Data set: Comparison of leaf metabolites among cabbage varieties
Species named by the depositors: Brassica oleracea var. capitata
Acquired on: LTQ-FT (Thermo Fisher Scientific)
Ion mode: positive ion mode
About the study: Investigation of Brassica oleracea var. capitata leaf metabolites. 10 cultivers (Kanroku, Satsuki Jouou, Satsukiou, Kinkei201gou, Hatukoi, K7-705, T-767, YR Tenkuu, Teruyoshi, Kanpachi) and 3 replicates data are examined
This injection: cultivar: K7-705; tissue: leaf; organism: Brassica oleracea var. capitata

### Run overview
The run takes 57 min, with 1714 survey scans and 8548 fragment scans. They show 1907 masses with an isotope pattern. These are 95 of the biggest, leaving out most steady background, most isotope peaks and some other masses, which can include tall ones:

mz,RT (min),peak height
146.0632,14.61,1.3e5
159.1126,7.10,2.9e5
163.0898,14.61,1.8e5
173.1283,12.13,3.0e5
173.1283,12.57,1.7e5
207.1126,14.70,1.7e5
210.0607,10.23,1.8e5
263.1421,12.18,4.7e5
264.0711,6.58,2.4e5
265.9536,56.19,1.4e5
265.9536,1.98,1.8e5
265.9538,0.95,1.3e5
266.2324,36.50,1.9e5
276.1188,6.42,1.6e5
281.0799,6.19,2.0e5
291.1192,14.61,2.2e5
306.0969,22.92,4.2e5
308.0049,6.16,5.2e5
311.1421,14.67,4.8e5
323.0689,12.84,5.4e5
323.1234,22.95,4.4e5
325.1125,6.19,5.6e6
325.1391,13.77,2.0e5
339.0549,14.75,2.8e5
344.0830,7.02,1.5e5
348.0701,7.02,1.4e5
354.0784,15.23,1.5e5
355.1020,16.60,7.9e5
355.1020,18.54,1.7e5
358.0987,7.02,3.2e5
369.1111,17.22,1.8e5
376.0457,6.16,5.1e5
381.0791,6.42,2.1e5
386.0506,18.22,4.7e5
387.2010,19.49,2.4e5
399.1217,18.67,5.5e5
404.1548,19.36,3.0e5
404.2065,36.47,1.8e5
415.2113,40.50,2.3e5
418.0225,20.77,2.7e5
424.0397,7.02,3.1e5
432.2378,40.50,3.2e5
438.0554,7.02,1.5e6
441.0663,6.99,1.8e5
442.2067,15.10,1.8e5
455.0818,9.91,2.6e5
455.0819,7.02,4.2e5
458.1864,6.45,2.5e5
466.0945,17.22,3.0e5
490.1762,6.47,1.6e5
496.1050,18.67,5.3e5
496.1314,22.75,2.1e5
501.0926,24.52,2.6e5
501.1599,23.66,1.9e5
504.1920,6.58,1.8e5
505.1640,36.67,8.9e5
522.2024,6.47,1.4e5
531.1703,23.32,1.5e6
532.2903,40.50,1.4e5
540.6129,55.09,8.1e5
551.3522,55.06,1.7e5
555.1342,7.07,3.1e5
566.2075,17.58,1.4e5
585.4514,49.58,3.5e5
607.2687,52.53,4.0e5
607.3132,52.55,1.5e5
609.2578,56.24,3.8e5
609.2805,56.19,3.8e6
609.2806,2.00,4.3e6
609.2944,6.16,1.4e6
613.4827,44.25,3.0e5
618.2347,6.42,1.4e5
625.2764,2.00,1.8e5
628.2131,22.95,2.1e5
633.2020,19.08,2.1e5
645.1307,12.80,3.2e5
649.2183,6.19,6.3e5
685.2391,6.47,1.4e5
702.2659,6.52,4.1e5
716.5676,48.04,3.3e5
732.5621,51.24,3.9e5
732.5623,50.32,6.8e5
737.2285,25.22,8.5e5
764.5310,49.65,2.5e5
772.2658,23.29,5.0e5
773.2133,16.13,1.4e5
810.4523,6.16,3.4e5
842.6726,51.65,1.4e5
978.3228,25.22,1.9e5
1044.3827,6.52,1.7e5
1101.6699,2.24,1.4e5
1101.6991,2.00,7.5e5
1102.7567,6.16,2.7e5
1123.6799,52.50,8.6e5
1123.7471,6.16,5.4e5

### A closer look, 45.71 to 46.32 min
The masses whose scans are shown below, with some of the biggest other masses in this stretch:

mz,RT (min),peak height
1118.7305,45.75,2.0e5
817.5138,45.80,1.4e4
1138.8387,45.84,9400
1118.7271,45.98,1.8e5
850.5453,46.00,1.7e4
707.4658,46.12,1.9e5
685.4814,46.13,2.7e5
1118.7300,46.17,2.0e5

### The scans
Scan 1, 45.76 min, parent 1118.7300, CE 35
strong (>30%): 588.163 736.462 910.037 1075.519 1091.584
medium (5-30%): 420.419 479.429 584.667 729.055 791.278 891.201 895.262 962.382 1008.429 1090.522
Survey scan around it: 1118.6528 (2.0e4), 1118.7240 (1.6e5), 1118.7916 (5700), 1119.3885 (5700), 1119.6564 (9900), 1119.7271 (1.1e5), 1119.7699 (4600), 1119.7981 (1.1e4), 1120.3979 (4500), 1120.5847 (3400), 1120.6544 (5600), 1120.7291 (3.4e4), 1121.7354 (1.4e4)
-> Best ion formula, uncertain: C60H96N9O11+. Another ion of the same compound would help confirm this. Much of the strong signal is not assigned to this ion.

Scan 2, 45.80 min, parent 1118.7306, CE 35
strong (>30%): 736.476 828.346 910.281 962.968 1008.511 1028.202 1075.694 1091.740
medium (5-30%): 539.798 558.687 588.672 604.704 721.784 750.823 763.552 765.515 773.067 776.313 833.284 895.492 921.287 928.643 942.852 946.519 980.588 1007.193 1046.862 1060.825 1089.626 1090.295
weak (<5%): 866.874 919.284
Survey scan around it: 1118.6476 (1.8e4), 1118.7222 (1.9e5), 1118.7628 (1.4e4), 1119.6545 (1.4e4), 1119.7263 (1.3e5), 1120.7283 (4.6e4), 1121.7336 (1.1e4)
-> Best ion formula, uncertain: C60H96N9O11+. Another ion of the same compound would help confirm this. Much of the strong signal is not assigned to this ion.

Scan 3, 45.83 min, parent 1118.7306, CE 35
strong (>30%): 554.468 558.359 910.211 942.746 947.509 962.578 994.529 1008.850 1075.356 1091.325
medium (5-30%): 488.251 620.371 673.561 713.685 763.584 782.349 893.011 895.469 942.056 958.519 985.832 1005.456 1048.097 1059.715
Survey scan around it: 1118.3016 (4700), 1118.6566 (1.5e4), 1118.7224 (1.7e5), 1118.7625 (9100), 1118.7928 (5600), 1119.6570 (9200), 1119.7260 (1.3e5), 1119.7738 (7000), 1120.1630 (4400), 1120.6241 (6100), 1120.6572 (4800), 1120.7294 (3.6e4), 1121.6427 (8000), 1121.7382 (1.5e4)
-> Best ion formula, uncertain: C60H96N9O11+. Another ion of the same compound would help confirm this. Much of the strong signal is not assigned to this ion.

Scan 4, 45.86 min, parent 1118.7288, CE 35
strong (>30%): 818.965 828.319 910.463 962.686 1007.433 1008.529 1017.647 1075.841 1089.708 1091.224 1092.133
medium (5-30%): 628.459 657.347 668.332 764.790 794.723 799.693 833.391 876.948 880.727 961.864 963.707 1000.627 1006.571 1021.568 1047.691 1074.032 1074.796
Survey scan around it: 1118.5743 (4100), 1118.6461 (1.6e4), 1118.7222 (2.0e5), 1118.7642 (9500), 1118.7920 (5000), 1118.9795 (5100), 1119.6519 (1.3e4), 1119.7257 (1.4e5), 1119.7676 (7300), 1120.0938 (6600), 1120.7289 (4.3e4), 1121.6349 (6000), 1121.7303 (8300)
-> Best ion formula, uncertain: C60H96N9O11+. Another ion of the same compound would help confirm this. Much of the strong signal is not assigned to this ion.

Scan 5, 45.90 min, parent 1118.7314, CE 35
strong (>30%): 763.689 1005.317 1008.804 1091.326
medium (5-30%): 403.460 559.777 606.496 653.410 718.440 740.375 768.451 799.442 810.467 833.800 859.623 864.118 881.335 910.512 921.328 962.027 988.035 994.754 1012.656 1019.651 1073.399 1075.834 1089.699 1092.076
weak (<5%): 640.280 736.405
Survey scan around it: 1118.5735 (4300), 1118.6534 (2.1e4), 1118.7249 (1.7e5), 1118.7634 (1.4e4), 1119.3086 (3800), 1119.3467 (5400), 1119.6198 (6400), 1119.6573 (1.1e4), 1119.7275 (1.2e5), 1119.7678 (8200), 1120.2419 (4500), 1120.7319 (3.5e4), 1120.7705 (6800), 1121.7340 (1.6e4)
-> Best ion formula, uncertain: C60H96N9O11+. Another ion of the same compound would help confirm this. Much of the strong signal is not assigned to this ion.

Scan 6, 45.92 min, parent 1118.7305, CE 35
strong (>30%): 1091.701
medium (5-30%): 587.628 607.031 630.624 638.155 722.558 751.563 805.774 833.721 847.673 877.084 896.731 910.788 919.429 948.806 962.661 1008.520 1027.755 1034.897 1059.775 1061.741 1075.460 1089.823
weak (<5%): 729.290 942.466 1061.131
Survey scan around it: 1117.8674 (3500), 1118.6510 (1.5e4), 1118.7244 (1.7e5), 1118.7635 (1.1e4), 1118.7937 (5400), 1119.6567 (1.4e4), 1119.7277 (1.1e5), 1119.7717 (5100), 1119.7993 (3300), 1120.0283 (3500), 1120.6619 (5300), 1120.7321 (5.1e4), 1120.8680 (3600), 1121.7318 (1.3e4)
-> Best ion formula, uncertain: C60H96N9O11+. Another ion of the same compound would help confirm this.

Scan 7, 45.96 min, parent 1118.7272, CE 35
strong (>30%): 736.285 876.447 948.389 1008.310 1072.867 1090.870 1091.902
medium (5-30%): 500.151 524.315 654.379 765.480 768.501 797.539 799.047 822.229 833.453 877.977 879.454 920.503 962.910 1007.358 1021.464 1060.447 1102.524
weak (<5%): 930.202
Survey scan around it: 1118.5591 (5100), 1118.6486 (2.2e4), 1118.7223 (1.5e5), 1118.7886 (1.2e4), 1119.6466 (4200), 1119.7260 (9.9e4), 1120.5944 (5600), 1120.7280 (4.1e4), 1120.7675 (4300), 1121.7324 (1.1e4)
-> Best ion formula, uncertain: C60H96N9O11+. Another ion of the same compound would help confirm this. Much of the strong signal is not assigned to this ion.

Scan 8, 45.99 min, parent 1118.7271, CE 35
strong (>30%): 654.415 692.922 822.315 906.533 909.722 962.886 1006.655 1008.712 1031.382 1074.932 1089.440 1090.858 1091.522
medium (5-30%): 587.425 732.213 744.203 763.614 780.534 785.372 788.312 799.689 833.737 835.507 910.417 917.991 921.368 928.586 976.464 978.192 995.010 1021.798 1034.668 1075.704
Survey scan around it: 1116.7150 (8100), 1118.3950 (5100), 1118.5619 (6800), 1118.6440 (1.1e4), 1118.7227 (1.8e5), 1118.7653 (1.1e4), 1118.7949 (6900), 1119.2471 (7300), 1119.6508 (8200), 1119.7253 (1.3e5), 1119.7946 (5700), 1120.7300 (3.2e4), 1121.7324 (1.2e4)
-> Best ion formula, uncertain: C60H96N9O11+. Another ion of the same compound would help confirm this. Much of the strong signal is not assigned to this ion.

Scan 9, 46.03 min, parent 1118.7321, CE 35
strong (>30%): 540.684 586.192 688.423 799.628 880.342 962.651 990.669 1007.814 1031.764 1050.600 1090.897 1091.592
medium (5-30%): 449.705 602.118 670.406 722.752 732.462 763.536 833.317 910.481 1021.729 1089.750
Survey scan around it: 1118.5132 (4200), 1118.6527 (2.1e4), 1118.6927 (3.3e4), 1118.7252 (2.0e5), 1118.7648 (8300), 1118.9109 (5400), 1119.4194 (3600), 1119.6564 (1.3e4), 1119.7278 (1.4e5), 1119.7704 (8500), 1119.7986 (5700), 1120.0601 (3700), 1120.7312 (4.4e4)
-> Best ion formula, uncertain: C60H96N9O11+. Another ion of the same compound would help confirm this. Much of the strong signal is not assigned to this ion.

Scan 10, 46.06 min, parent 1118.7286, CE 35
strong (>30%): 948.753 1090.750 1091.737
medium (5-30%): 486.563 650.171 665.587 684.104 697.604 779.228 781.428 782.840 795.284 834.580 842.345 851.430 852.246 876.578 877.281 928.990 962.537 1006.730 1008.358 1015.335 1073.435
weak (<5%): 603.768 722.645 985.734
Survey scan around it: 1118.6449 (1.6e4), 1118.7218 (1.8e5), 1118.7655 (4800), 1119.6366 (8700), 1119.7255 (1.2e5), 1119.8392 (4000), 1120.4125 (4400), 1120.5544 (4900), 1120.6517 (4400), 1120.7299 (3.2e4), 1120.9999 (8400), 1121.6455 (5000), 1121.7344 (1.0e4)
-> Best ion formula, uncertain: C60H96N9O11+. Another ion of the same compound would help confirm this. Much of the strong signal is not assigned to this ion.

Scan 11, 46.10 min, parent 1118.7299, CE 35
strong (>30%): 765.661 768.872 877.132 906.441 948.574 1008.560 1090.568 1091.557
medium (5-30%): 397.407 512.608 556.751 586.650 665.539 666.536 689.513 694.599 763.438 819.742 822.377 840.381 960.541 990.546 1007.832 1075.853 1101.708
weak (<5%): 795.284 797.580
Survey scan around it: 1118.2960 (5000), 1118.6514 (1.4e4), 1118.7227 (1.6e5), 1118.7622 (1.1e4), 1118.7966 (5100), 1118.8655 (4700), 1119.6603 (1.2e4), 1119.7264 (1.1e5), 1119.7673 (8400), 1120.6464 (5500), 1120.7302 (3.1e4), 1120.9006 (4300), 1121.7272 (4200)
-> Best ion formula, uncertain: C60H96N9O11+. Another ion of the same compound would help confirm this. Much of the strong signal is not assigned to this ion.

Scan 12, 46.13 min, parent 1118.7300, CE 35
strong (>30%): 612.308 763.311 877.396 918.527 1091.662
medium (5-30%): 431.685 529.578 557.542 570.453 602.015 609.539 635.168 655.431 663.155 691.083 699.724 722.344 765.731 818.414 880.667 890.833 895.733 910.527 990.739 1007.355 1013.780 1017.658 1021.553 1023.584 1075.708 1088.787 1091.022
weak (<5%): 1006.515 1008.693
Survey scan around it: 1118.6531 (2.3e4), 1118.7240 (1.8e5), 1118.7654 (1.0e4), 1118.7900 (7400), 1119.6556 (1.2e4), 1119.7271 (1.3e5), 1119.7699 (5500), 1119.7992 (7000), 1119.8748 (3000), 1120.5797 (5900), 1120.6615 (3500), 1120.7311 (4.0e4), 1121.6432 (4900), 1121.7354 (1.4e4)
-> Best ion formula, uncertain: C60H96N9O11+. Another ion of the same compound would help confirm this. Much of the strong signal is not assigned to this ion.

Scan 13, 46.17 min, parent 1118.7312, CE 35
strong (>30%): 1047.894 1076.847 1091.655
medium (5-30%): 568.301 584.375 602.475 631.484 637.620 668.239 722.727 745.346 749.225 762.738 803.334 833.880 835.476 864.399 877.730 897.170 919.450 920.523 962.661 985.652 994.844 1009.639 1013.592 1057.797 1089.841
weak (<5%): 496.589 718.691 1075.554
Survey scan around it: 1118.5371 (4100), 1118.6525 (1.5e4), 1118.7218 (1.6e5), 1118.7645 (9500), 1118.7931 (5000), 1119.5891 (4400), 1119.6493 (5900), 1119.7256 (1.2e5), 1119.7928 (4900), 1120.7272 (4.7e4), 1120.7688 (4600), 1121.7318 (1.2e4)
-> Best ion formula, uncertain: C60H96N9O11+. Another ion of the same compound would help confirm this. Much of the strong signal is not assigned to this ion.

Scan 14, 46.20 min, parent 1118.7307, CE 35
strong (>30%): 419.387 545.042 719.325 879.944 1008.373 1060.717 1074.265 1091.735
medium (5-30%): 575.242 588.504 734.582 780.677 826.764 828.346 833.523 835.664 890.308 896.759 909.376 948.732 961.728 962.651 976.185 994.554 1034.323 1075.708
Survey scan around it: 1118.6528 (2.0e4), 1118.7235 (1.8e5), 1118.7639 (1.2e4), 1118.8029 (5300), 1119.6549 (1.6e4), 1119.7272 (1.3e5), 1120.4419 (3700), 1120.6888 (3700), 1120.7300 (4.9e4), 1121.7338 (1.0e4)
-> Best ion formula, uncertain: C60H96N9O11+. Another ion of the same compound would help confirm this. Much of the strong signal is not assigned to this ion.

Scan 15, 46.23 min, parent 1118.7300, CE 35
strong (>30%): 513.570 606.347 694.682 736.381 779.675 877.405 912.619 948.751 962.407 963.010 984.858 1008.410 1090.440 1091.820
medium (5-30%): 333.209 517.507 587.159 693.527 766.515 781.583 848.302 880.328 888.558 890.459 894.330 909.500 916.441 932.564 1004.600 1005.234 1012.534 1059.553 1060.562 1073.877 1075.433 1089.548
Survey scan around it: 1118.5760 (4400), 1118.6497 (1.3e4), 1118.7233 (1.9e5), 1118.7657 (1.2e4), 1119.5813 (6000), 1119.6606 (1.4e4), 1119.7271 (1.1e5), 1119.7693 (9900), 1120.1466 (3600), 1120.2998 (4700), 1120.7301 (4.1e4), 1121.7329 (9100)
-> Best ion formula, uncertain: C60H96N9O11+. Another ion of the same compound would help confirm this. Much of the strong signal is not assigned to this ion.

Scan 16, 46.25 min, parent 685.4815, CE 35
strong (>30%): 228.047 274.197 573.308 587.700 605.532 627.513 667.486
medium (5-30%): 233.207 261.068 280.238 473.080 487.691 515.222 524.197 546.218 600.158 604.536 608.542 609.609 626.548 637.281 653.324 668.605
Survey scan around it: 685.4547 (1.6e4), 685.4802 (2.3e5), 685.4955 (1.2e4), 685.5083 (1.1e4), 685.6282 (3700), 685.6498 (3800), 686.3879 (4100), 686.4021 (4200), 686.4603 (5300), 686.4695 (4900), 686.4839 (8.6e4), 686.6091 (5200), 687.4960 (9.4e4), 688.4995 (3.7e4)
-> Best ion formula, uncertain: C38H70O8P+. This scan alone may not settle the call. Much of the strong signal is not assigned to this ion.

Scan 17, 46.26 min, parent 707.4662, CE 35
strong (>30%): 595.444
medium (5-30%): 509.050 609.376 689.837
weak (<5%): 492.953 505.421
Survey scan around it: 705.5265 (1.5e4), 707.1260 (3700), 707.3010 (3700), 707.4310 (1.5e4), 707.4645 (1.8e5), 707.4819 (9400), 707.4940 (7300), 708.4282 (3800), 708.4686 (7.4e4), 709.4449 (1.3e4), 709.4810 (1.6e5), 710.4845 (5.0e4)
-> A weak lead: PA 35:3, C38H69O8P, [M+Na]+. Another ion of the same compound would help confirm this.

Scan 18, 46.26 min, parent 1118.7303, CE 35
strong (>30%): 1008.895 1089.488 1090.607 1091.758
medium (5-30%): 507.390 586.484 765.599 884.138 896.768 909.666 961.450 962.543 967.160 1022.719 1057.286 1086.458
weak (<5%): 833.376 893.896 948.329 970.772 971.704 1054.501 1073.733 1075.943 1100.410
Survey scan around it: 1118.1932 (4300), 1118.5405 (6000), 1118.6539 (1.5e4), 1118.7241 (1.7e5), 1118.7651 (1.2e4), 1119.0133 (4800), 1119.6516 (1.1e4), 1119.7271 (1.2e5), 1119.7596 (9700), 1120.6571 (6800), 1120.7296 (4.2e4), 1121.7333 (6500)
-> Best ion formula, uncertain: C60H96N9O11+. Another ion of the same compound would help confirm this. Much of the strong signal is not assigned to this ion.

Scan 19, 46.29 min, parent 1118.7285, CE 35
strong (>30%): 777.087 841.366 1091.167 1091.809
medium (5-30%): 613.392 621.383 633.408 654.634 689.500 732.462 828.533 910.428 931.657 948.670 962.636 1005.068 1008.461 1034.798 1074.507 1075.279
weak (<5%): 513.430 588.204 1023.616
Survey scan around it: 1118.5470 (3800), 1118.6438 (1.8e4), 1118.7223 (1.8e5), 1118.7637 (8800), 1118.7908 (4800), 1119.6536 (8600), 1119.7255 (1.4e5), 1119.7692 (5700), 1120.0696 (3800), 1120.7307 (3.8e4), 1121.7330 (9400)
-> Best ion formula, uncertain: C60H96N9O11+. Another ion of the same compound would help confirm this. Much of the strong signal is not assigned to this ion.

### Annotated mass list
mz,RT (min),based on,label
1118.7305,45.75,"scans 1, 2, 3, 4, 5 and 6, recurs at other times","tentatively C60H96N9O11+ (the spectrum may be mixed) (perhaps background, or a peak's tail)"
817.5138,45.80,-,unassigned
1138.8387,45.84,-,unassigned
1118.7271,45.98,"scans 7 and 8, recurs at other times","tentatively C60H96N9O11+ (the spectrum may be mixed) (perhaps background, or a peak's tail)"
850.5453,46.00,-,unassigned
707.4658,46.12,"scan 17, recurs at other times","tentatively PA 35:3, C38H69O8P [M+Na]+ (perhaps background, or a peak's tail)"
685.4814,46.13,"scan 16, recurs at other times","tentatively C38H70O8P+ (the spectrum may be mixed) (perhaps background, or a peak's tail)"
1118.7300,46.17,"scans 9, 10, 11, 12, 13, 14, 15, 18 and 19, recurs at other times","tentatively C60H96N9O11+ (the spectrum may be mixed) (perhaps background, or a peak's tail)"